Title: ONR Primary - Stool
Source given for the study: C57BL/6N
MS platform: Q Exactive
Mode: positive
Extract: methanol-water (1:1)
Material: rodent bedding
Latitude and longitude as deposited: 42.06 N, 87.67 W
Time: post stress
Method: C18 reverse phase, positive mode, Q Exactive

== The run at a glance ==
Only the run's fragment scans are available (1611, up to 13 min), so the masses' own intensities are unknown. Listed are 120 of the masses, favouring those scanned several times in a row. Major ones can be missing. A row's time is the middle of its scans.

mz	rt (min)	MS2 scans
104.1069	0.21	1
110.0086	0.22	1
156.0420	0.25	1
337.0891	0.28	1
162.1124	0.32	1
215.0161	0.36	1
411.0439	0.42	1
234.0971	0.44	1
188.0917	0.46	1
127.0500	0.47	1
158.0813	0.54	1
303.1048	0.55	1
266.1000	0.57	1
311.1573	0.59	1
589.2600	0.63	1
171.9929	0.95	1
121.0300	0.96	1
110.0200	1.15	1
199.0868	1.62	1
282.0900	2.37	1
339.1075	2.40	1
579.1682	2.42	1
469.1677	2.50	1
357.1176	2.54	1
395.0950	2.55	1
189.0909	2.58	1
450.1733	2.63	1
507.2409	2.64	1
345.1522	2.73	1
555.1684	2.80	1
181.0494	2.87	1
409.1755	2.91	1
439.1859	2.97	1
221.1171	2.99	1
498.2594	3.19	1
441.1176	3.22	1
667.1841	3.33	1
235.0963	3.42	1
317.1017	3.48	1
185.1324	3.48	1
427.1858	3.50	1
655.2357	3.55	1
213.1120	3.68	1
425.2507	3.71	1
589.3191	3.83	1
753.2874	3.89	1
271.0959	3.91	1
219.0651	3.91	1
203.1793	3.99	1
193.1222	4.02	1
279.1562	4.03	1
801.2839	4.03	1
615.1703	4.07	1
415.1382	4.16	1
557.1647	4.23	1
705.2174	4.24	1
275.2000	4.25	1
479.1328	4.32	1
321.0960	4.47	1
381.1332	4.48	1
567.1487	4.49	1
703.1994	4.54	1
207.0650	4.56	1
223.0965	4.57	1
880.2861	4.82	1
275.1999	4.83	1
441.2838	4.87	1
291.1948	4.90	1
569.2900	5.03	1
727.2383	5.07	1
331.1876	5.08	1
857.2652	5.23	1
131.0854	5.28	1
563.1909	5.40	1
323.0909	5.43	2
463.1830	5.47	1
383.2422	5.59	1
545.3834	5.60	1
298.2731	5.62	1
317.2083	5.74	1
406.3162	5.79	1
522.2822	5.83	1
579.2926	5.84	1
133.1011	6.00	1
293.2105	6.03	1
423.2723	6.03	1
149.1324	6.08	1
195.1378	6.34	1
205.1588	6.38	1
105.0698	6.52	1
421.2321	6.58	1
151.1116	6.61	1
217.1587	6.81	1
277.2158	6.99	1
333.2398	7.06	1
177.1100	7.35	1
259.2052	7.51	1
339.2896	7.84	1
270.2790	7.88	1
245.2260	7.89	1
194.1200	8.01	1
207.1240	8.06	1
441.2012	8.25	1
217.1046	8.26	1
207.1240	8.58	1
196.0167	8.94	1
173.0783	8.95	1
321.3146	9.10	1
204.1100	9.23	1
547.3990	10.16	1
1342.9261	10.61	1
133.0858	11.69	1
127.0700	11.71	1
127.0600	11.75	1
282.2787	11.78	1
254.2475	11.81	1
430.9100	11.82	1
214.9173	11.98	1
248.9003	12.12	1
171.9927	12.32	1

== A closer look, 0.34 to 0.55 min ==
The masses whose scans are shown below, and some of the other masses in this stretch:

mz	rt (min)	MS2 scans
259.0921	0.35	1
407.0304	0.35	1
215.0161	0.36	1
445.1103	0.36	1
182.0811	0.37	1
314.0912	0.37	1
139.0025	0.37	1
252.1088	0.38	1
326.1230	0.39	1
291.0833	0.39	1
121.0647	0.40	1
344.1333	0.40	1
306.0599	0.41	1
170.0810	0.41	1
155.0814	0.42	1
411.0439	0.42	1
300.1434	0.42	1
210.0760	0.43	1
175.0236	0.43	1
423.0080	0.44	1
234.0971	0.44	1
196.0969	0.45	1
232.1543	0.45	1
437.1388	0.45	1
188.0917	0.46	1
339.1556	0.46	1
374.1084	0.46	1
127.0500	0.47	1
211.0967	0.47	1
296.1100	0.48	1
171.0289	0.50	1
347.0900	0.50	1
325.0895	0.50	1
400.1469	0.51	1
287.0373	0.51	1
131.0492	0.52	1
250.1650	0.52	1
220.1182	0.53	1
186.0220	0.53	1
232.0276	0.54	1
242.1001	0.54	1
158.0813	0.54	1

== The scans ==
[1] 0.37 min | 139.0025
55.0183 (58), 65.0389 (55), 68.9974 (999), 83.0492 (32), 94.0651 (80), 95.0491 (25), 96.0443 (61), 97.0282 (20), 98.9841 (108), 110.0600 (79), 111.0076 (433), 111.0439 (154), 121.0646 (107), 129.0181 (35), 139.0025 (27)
The ion is C6H3O4+.
Assigned peaks:
m/z 55.0183 C3H3O+ loss of C3O3
m/z 68.9974 C3HO2+ loss of C3H2O2
m/z 111.0076 C5H3O3+ loss of CO
m/z 139.0025 C6H3O4+ (precursor)
Structure candidates for C6H4O5 [M+H-H2O]+, most likely first:
4-hydroxy-6-oxopyran-3-carboxylic acid, O=C(O)c1coc(=O)cc1O, p=12%
2-hydroxy-6-oxopyran-4-carboxylic acid, O=C(O)c1cc(O)oc(=O)c1, p=9%
4-hydroxy-6-oxopyran-2-carboxylic acid, O=C(O)c1cc(O)cc(=O)o1, p=8%
none of these, p=71%

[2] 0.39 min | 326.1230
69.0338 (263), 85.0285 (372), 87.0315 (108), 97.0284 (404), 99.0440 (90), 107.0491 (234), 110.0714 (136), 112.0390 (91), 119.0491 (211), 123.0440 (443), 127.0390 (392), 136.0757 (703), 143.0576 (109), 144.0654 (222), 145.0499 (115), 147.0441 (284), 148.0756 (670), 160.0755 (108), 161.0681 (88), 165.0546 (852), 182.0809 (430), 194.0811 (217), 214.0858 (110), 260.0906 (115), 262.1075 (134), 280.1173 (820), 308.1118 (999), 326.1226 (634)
The ion is C15H20NO7+. Likely class: Carboxylic acids and derivatives.
Assigned peaks:
m/z 69.0338 C4H5O+
m/z 85.0285 C4H5O2+
m/z 97.0284 C5H5O2+
m/z 99.0440 C5H7O2+
m/z 107.0491 C7H7O+
m/z 112.0390 C5H6NO2+
m/z 119.0491 C8H7O+
m/z 123.0440 C7H7O2+
m/z 127.0390 C6H7O3+
m/z 136.0757 C8H10NO+
m/z 144.0654 C6H10NO3+
m/z 145.0499 C6H9O4+
m/z 147.0441 C9H7O2+
m/z 148.0756 C9H10NO+
m/z 160.0755 C10H10NO+
m/z 165.0546 C9H9O3+
m/z 182.0809 C9H12NO3+
m/z 194.0811 C10H12NO3+
m/z 214.0858 C13H12NO2+
m/z 260.0906 C14H14NO4+
m/z 262.1075 C14H16NO4+ loss of CH2O2 + H2O
m/z 280.1173 C14H18NO5+ loss of CH2O2
m/z 308.1118 C15H18NO6+ loss of H2O
m/z 326.1226 C15H20NO7+ (precursor)

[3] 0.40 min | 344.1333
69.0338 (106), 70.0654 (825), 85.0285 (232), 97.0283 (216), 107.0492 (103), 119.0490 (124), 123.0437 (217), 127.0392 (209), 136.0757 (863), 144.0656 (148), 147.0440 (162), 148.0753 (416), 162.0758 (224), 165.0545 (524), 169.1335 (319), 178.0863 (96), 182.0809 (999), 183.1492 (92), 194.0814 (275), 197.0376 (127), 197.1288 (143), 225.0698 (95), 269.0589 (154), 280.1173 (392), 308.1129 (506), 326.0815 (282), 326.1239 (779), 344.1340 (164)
The ion is C15H22NO8+. Likely class: Carboxylic acids and derivatives.
Assigned peaks:
m/z 69.0338 C4H5O+
m/z 70.0654 C4H8N+
m/z 85.0285 C4H5O2+
m/z 97.0283 C5H5O2+
m/z 107.0492 C7H7O+
m/z 119.0490 C8H7O+
m/z 123.0437 C7H7O2+
m/z 127.0392 C6H7O3+
m/z 136.0757 C8H10NO+
m/z 144.0656 C6H10NO3+
m/z 147.0440 C9H7O2+
m/z 148.0753 C9H10NO+
m/z 162.0758 C6H12NO4+
m/z 165.0545 C9H9O3+
m/z 178.0863 C10H12NO2+
m/z 182.0809 C9H12NO3+
m/z 194.0814 C10H12NO3+
m/z 280.1173 C14H18NO5+ loss of CH2O2 + H2O
m/z 308.1129 C15H18NO6+ loss of 2 H2O
m/z 326.1239 C15H20NO7+ loss of H2O
m/z 344.1340 C15H22NO8+ (precursor)

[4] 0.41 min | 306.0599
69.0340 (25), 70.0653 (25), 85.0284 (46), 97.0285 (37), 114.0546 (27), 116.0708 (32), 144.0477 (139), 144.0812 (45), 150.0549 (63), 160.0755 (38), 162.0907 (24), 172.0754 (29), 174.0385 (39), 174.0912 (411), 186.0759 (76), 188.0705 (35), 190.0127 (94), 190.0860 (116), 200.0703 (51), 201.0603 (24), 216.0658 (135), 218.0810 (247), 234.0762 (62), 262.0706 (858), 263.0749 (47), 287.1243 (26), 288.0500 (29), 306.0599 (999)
Level 4: C14H11NO7 | [M+H]+.
Assigned peaks:
m/z 85.0284 C4H5O2+
m/z 97.0285 C5H5O2+
m/z 144.0812 C10H10N+
m/z 150.0549 C8H8NO2+
m/z 160.0755 C10H10NO+
m/z 174.0912 C11H12NO+
m/z 188.0705 C11H10NO2+
m/z 190.0860 C11H12NO2+
m/z 200.0703 C12H10NO2+
m/z 216.0658 C12H10NO3+ loss of C2H2O4
m/z 218.0810 C12H12NO3+ loss of C2O4
m/z 234.0762 C12H12NO4+ loss of C2O3
m/z 262.0706 C13H12NO5+ loss of CO2
m/z 306.0599 C14H12NO7+ (precursor)

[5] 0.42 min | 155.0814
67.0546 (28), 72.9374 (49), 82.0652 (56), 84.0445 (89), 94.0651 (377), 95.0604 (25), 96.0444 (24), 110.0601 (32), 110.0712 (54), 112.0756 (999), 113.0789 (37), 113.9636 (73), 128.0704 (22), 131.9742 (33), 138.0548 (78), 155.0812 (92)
Ion C7H11N2O2+, likely [M+H]+ of C7H10N2O2; structure open.
Assigned peaks:
m/z 82.0652 C5H8N+ loss of C2H3NO2
m/z 84.0445 C4H6NO+ loss of C3H5NO
m/z 94.0651 C6H8N+ loss of CH3NO2
m/z 112.0756 C6H10NO+ loss of HNCO
m/z 138.0548 C7H8NO2+ loss of NH3
m/z 155.0812 C7H11N2O2+ (precursor)

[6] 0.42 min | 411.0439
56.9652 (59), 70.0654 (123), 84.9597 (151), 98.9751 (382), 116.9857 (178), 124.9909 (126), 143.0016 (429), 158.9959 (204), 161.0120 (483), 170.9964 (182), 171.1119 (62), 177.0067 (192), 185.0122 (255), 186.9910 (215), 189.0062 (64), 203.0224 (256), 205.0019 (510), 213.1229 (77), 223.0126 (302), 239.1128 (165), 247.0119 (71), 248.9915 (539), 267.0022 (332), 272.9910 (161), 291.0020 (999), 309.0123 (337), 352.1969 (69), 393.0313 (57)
Neutral losses: C6H10O5 to 248.9915. Fragments with one fitting formula: 70.0654 C4H8N+.

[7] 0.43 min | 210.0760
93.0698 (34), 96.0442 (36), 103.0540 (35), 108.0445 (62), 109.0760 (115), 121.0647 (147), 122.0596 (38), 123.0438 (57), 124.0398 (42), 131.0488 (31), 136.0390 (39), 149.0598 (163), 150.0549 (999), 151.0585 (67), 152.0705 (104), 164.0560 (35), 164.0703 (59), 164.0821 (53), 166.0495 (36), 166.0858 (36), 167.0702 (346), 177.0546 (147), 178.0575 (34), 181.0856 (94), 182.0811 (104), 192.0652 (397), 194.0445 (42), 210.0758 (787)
Ion C10H12NO4+, likely [M+H]+ of C10H11NO4; structure open.
Assigned peaks:
m/z 108.0445 C6H6NO+
m/z 121.0647 C8H9O+ loss of C2H3NO3
m/z 123.0438 C7H7O2+ loss of C3H5NO2
m/z 124.0398 C6H6NO2+ loss of C4H6O2
m/z 149.0598 C9H9O2+ loss of CH3NO2
m/z 150.0549 C8H8NO2+ loss of C2H4O2
m/z 152.0705 C8H10NO2+ loss of C2H2O2
m/z 164.0703 C9H10NO2+ loss of CH2O2
m/z 167.0702 C9H11O3+ loss of HNCO
m/z 182.0811 C9H12NO3+ loss of CO
m/z 192.0652 C10H10NO3+ loss of H2O
m/z 194.0445 C9H8NO4+ loss of CH4
m/z 210.0758 C10H12NO4+ (precursor)

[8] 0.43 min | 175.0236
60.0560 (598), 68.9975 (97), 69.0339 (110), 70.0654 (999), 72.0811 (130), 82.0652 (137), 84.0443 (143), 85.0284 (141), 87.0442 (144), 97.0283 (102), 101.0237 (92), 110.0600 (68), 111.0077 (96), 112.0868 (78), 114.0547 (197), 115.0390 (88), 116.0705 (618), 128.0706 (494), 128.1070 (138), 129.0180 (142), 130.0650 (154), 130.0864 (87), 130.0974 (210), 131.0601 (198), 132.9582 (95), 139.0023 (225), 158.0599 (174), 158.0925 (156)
Neutral losses: 2 H2O to 139.0023, CH2O2 to 129.0180. Fragments with one fitting formula: 115.0390 C5H7O3+, 111.0077 C5H3O3+, 101.0237 C4H5O3+, 97.0283 C5H5O2+, 87.0442 C4H7O2+, 85.0284 C4H5O2+, 69.0339 C4H5O+.

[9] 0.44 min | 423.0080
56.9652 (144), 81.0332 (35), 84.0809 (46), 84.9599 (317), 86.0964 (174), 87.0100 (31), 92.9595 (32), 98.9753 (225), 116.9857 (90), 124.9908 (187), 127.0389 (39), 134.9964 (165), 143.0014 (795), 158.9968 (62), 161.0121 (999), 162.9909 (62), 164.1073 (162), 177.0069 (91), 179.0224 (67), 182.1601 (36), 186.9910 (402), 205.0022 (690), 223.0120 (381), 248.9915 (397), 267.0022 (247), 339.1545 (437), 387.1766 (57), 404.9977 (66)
Likely metal adduct ion.

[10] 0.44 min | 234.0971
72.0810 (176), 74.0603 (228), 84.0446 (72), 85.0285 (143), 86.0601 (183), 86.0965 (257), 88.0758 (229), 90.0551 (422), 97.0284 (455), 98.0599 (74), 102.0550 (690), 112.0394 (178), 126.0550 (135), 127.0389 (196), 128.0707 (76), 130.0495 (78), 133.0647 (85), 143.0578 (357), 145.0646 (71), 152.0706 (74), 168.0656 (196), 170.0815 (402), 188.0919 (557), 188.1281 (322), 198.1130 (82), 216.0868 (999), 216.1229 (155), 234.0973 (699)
The ion is C9H16NO6+. Likely class: Carboxylic acids and derivatives.
Assigned peaks:
m/z 72.0810 C4H10N+
m/z 74.0603 C3H8NO+
m/z 84.0446 C4H6NO+
m/z 85.0285 C4H5O2+
m/z 86.0601 C4H8NO+
m/z 86.0965 C5H12N+
m/z 88.0758 C4H10NO+
m/z 90.0551 C3H8NO2+
m/z 97.0284 C5H5O2+
m/z 98.0599 C5H8NO+
m/z 102.0550 C4H8NO2+
m/z 112.0394 C5H6NO2+
m/z 126.0550 C6H8NO2+
m/z 127.0389 C6H7O3+
m/z 128.0707 C6H10NO2+
m/z 130.0495 C5H8NO3+
m/z 152.0706 C8H10NO2+
m/z 168.0656 C8H10NO3+
m/z 170.0815 C8H12NO3+ loss of CH2O2 + H2O
m/z 188.0919 C8H14NO4+ loss of CH2O2
m/z 216.0868 C9H14NO5+ loss of H2O
m/z 234.0973 C9H16NO6+ (precursor)

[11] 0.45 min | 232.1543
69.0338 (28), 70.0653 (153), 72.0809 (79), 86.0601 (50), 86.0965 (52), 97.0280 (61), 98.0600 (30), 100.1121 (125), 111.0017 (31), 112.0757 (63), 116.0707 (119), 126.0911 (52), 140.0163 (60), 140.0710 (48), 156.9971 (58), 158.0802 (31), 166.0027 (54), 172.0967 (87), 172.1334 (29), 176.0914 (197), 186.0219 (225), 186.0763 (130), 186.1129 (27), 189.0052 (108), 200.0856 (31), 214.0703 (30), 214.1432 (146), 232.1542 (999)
Ion formula probably C11H22NO4+.
Assigned peaks:
m/z 69.0338 C4H5O+
m/z 70.0653 C4H8N+
m/z 72.0809 C4H10N+
m/z 86.0601 C4H8NO+
m/z 86.0965 C5H12N+
m/z 97.0280 C5H5O2+
m/z 98.0600 C5H8NO+
m/z 100.1121 C6H14N+
m/z 112.0757 C6H10NO+
m/z 116.0707 C5H10NO2+
m/z 126.0911 C7H12NO+
m/z 158.0802 C7H12NO3+ loss of C4H10O
m/z 172.0967 C8H14NO3+ loss of C3H8O
m/z 172.1334 C9H18NO2+ loss of C2H4O2
m/z 176.0914 C7H14NO4+ loss of C4H8
m/z 186.1129 C9H16NO3+ loss of C2H6O
m/z 214.1432 C11H20NO3+ loss of H2O
m/z 232.1542 C11H22NO4+ (precursor)

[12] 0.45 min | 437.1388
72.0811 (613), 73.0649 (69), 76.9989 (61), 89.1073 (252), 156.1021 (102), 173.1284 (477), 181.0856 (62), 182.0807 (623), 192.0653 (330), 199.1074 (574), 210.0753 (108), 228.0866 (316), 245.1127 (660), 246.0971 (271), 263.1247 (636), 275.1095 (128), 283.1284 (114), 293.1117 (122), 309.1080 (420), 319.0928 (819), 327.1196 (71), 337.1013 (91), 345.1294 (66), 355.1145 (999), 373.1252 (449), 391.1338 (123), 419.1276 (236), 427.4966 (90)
Tentatively Rhizoferrin, O=C(O)CC(O)(CC(=O)NCCCCNC(=O)CC(O)(CC(=O)O)C(=O)O)C(=O)O (C16H24N2O12, [M+H]+). Likely class: Carboxylic acids and derivatives.
Assigned peaks:
m/z 72.0811 C4H10N+
m/z 73.0649 C4H9O+
m/z 89.1073 C4H13N2+
m/z 156.1021 C8H14NO2+
m/z 173.1284 C8H17N2O2+
m/z 181.0856 C10H13O3+
m/z 182.0807 C9H12NO3+
m/z 192.0653 C10H10NO3+
m/z 199.1074 C9H15N2O3+
m/z 210.0753 C10H12NO4+
m/z 228.0866 C10H14NO5+
m/z 245.1127 C10H17N2O5+
m/z 246.0971 C10H16NO6+
m/z 275.1095 C7H19N2O9+
m/z 283.1284 C13H19N2O5+
m/z 309.1080 C14H17N2O6+
m/z 319.0928 C15H15N2O6+
m/z 327.1196 C14H19N2O7+
m/z 345.1294 C14H21N2O8+ loss of C2H4O4
m/z 355.1145 C15H19N2O8+
m/z 373.1252 C15H21N2O9+ loss of CH2O2 + H2O
m/z 391.1338 C15H23N2O10+ loss of CH2O2
Structure candidates for C16H24N2O12 [M+H]+, most likely first:
Rhizoferrin, O=C(O)CC(O)(CC(=O)NCCCCNC(=O)CC(O)(CC(=O)O)C(=O)O)C(=O)O, p=52%
O=C(CC(O)C(C(=O)O)C(=O)O)NCCCCNC(=O)CC(O)C(C(=O)O)C(=O)O, p=10%
none of these, p=38%

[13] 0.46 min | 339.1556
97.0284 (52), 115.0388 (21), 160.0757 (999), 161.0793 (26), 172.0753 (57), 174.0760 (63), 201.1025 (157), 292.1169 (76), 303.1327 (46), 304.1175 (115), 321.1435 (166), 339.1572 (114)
Ion C16H23N2O6+, likely [M+H]+ of C16H22N2O6; structure open.
Assigned peaks:
m/z 97.0284 C5H5O2+
m/z 160.0757 C10H10NO+
m/z 172.0753 C11H10NO+
m/z 174.0760 C7H12NO4+
m/z 201.1025 C12H13N2O+
m/z 292.1169 C15H18NO5+ loss of CH5NO
m/z 303.1327 C16H19N2O4+ loss of 2 H2O
m/z 304.1175 C16H18NO5+ loss of H2O + NH3
m/z 321.1435 C16H21N2O5+ loss of H2O
m/z 339.1572 C16H23N2O6+ (precursor)
Structure candidates for C16H22N2O6 [M+H]+, most likely first:
Oc1ccc2[nH]cc(CCNCC3(O)OCC(O)C(O)C3O)c2c1, p=11%
OCC1OC(O)C(NCCc2c[nH]c3ccc(O)cc23)C(O)C1O (in silico), p=4%
OCC1OC(NCCc2c[nH]c3ccc(O)cc23)C(O)C(O)C1O (in silico), p=4%
none of these, p=81%

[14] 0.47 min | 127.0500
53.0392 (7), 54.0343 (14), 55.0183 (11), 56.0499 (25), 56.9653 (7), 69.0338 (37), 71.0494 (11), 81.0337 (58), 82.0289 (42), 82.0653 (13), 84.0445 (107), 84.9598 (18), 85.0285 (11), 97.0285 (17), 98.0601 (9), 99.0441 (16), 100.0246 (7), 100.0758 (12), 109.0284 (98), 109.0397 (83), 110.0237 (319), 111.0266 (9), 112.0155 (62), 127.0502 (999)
[M+H]+ of C5H6N2O2, probably Thymine, Cc1cnc(O)nc1O. Likely class: Diazines.
Assigned peaks:
m/z 54.0343 C3H4N+ loss of C2H3NO2
m/z 56.0499 C3H6N+ loss of C2HNO2
m/z 69.0338 C4H5O+ loss of CH2N2O
m/z 82.0289 C4H4NO+ loss of CH3NO
m/z 84.0445 C4H6NO+ loss of HNCO
m/z 109.0397 C5H5N2O+ loss of H2O
m/z 110.0237 C5H4NO2+ loss of NH3
m/z 127.0502 C5H7N2O2+ (precursor)
Structure candidates for C5H6N2O2 [M+H]+, most likely first:
Thymine, Cc1cnc(O)nc1O, p=86%
none of these, p=14%

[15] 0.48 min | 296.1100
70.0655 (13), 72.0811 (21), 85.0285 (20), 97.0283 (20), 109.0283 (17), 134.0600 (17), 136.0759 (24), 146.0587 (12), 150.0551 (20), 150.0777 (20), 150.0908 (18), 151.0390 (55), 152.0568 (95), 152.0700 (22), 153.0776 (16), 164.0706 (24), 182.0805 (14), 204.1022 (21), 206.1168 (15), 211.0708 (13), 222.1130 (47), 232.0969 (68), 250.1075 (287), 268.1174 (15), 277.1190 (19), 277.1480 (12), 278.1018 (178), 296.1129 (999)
Fragments with one fitting formula: 150.0777 C6H8N5+, 136.0759 C8H10NO+, 109.0283 C6H5O2+, 97.0283 C5H5O2+, 85.0285 C4H5O2+, 72.0811 C4H10N+.

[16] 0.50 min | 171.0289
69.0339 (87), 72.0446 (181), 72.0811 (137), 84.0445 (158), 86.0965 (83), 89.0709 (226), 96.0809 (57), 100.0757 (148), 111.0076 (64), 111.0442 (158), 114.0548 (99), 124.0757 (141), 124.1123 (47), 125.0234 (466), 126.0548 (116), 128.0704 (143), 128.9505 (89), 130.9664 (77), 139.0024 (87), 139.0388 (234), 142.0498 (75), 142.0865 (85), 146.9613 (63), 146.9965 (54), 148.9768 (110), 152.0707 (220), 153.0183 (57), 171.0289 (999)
Neutral losses: H2O to 153.0183, CH4O to 139.0024, CH2O2 to 125.0234, C2H4O2 to 111.0076. Fragments with one fitting formula: 139.0388 C7H7O3+, 125.0234 C6H5O3+, 111.0442 C6H7O2+, 111.0076 C5H3O3+, 69.0339 C4H5O+.

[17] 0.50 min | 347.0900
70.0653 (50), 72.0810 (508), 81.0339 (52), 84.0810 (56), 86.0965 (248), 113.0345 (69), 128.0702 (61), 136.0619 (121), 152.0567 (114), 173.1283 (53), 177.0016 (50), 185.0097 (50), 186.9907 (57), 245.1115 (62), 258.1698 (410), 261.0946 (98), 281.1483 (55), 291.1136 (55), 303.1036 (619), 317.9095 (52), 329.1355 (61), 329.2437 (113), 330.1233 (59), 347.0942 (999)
Fragments with one fitting formula: 173.1283 C8H17N2O2+, 136.0619 C5H6N5+, 128.0702 C6H10NO2+, 113.0345 C4H5N2O2+, 86.0965 C5H12N+, 84.0810 C5H10N+, 81.0339 C5H5O+, 72.0810 C4H10N+, 70.0653 C4H8N+. Commonly read as 136.0619 (protonated adenine), 86.0965 (leucine or isoleucine immonium), though other structures fit.

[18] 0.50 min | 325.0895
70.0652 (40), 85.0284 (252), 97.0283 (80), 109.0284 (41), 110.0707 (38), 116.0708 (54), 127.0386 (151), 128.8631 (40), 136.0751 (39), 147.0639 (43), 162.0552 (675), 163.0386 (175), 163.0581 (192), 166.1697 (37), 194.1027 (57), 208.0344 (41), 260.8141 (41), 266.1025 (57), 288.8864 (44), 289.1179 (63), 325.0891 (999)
Ion formula probably C13H18NaO8+. This ion alone may not settle the call.

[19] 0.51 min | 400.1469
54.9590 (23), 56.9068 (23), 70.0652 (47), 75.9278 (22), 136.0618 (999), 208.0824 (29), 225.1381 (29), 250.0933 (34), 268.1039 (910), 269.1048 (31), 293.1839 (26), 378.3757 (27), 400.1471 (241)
Ion C15H22N5O8+, likely [M+H]+ of C15H21N5O8; structure open.
Assigned peaks:
m/z 70.0652 C4H8N+
m/z 136.0618 C5H6N5+
m/z 268.1039 C10H14N5O4+
m/z 400.1471 C15H22N5O8+ (precursor)
Structure candidates for C15H21N5O8 [M+H]+, most likely first:
OCC1OC(Nc2ncnc3c2ncn3C2OC(CO)C(O)C2O)C(O)C1O, p=17%
Nc1ncnc2c1ncn2C1OC(COC2OC(CO)C(O)C2O)C(O)C1O, p=4%
none of these, p=79%

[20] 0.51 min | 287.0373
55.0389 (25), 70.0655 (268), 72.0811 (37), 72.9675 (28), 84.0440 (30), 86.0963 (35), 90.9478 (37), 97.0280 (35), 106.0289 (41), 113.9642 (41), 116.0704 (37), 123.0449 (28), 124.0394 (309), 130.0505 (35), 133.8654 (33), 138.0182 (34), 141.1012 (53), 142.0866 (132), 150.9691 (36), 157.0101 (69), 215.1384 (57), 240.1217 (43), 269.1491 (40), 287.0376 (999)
Fragments with one fitting formula: 124.0394 C6H6NO2+, 86.0963 C5H12N+, 84.0440 C4H6NO+, 72.0811 C4H10N+, 70.0655 C4H8N+. Commonly read as 70.0655 (proline immonium), though other structures fit.

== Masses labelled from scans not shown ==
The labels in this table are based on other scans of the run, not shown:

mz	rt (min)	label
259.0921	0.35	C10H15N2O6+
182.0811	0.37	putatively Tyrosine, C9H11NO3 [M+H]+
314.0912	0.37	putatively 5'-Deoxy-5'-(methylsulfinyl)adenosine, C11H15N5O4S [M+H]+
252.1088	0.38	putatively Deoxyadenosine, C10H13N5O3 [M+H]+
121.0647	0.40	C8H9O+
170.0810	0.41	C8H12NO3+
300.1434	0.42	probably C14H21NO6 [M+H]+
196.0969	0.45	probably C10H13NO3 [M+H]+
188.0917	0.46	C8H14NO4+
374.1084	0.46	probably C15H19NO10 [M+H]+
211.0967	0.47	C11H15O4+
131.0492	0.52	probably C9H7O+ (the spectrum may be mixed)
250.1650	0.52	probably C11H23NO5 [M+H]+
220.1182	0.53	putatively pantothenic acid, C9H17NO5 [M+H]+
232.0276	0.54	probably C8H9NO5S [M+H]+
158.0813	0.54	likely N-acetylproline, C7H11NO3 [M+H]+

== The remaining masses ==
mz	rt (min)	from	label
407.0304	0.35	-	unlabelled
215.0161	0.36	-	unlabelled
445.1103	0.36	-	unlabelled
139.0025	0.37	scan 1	C6H3O4+
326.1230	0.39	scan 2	C15H20NO7+
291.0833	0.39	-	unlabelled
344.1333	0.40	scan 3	C15H22NO8+
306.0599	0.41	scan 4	probably C14H11NO7 [M+H]+
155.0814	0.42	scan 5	probably C7H10N2O2 [M+H]+
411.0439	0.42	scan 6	unlabelled
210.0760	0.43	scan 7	probably C10H11NO4 [M+H]+
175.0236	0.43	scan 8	unlabelled
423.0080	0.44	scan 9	probably a metal adduct ion
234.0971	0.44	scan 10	C9H16NO6+
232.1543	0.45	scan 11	tentatively C11H22NO4+
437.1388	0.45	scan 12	tentatively Rhizoferrin, C16H24N2O12 [M+H]+
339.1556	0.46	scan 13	probably C16H22N2O6 [M+H]+
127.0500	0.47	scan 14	likely Thymine, C5H6N2O2 [M+H]+
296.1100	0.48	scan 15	unlabelled
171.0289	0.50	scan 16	unlabelled
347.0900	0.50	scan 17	unlabelled
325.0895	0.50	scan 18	tentatively C13H18NaO8+
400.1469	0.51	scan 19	probably C15H21N5O8 [M+H]+
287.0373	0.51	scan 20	unlabelled
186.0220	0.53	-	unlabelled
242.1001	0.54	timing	probably [M+Na]+ of the molecule that gives 220.1182 (putatively pantothenic acid)

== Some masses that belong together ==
- At 0.53 min, 2 masses probably come from one molecule, putatively pantothenic acid (C9H17NO5): 220.1182 [M+H]+ and 242.1001 [M+Na]+.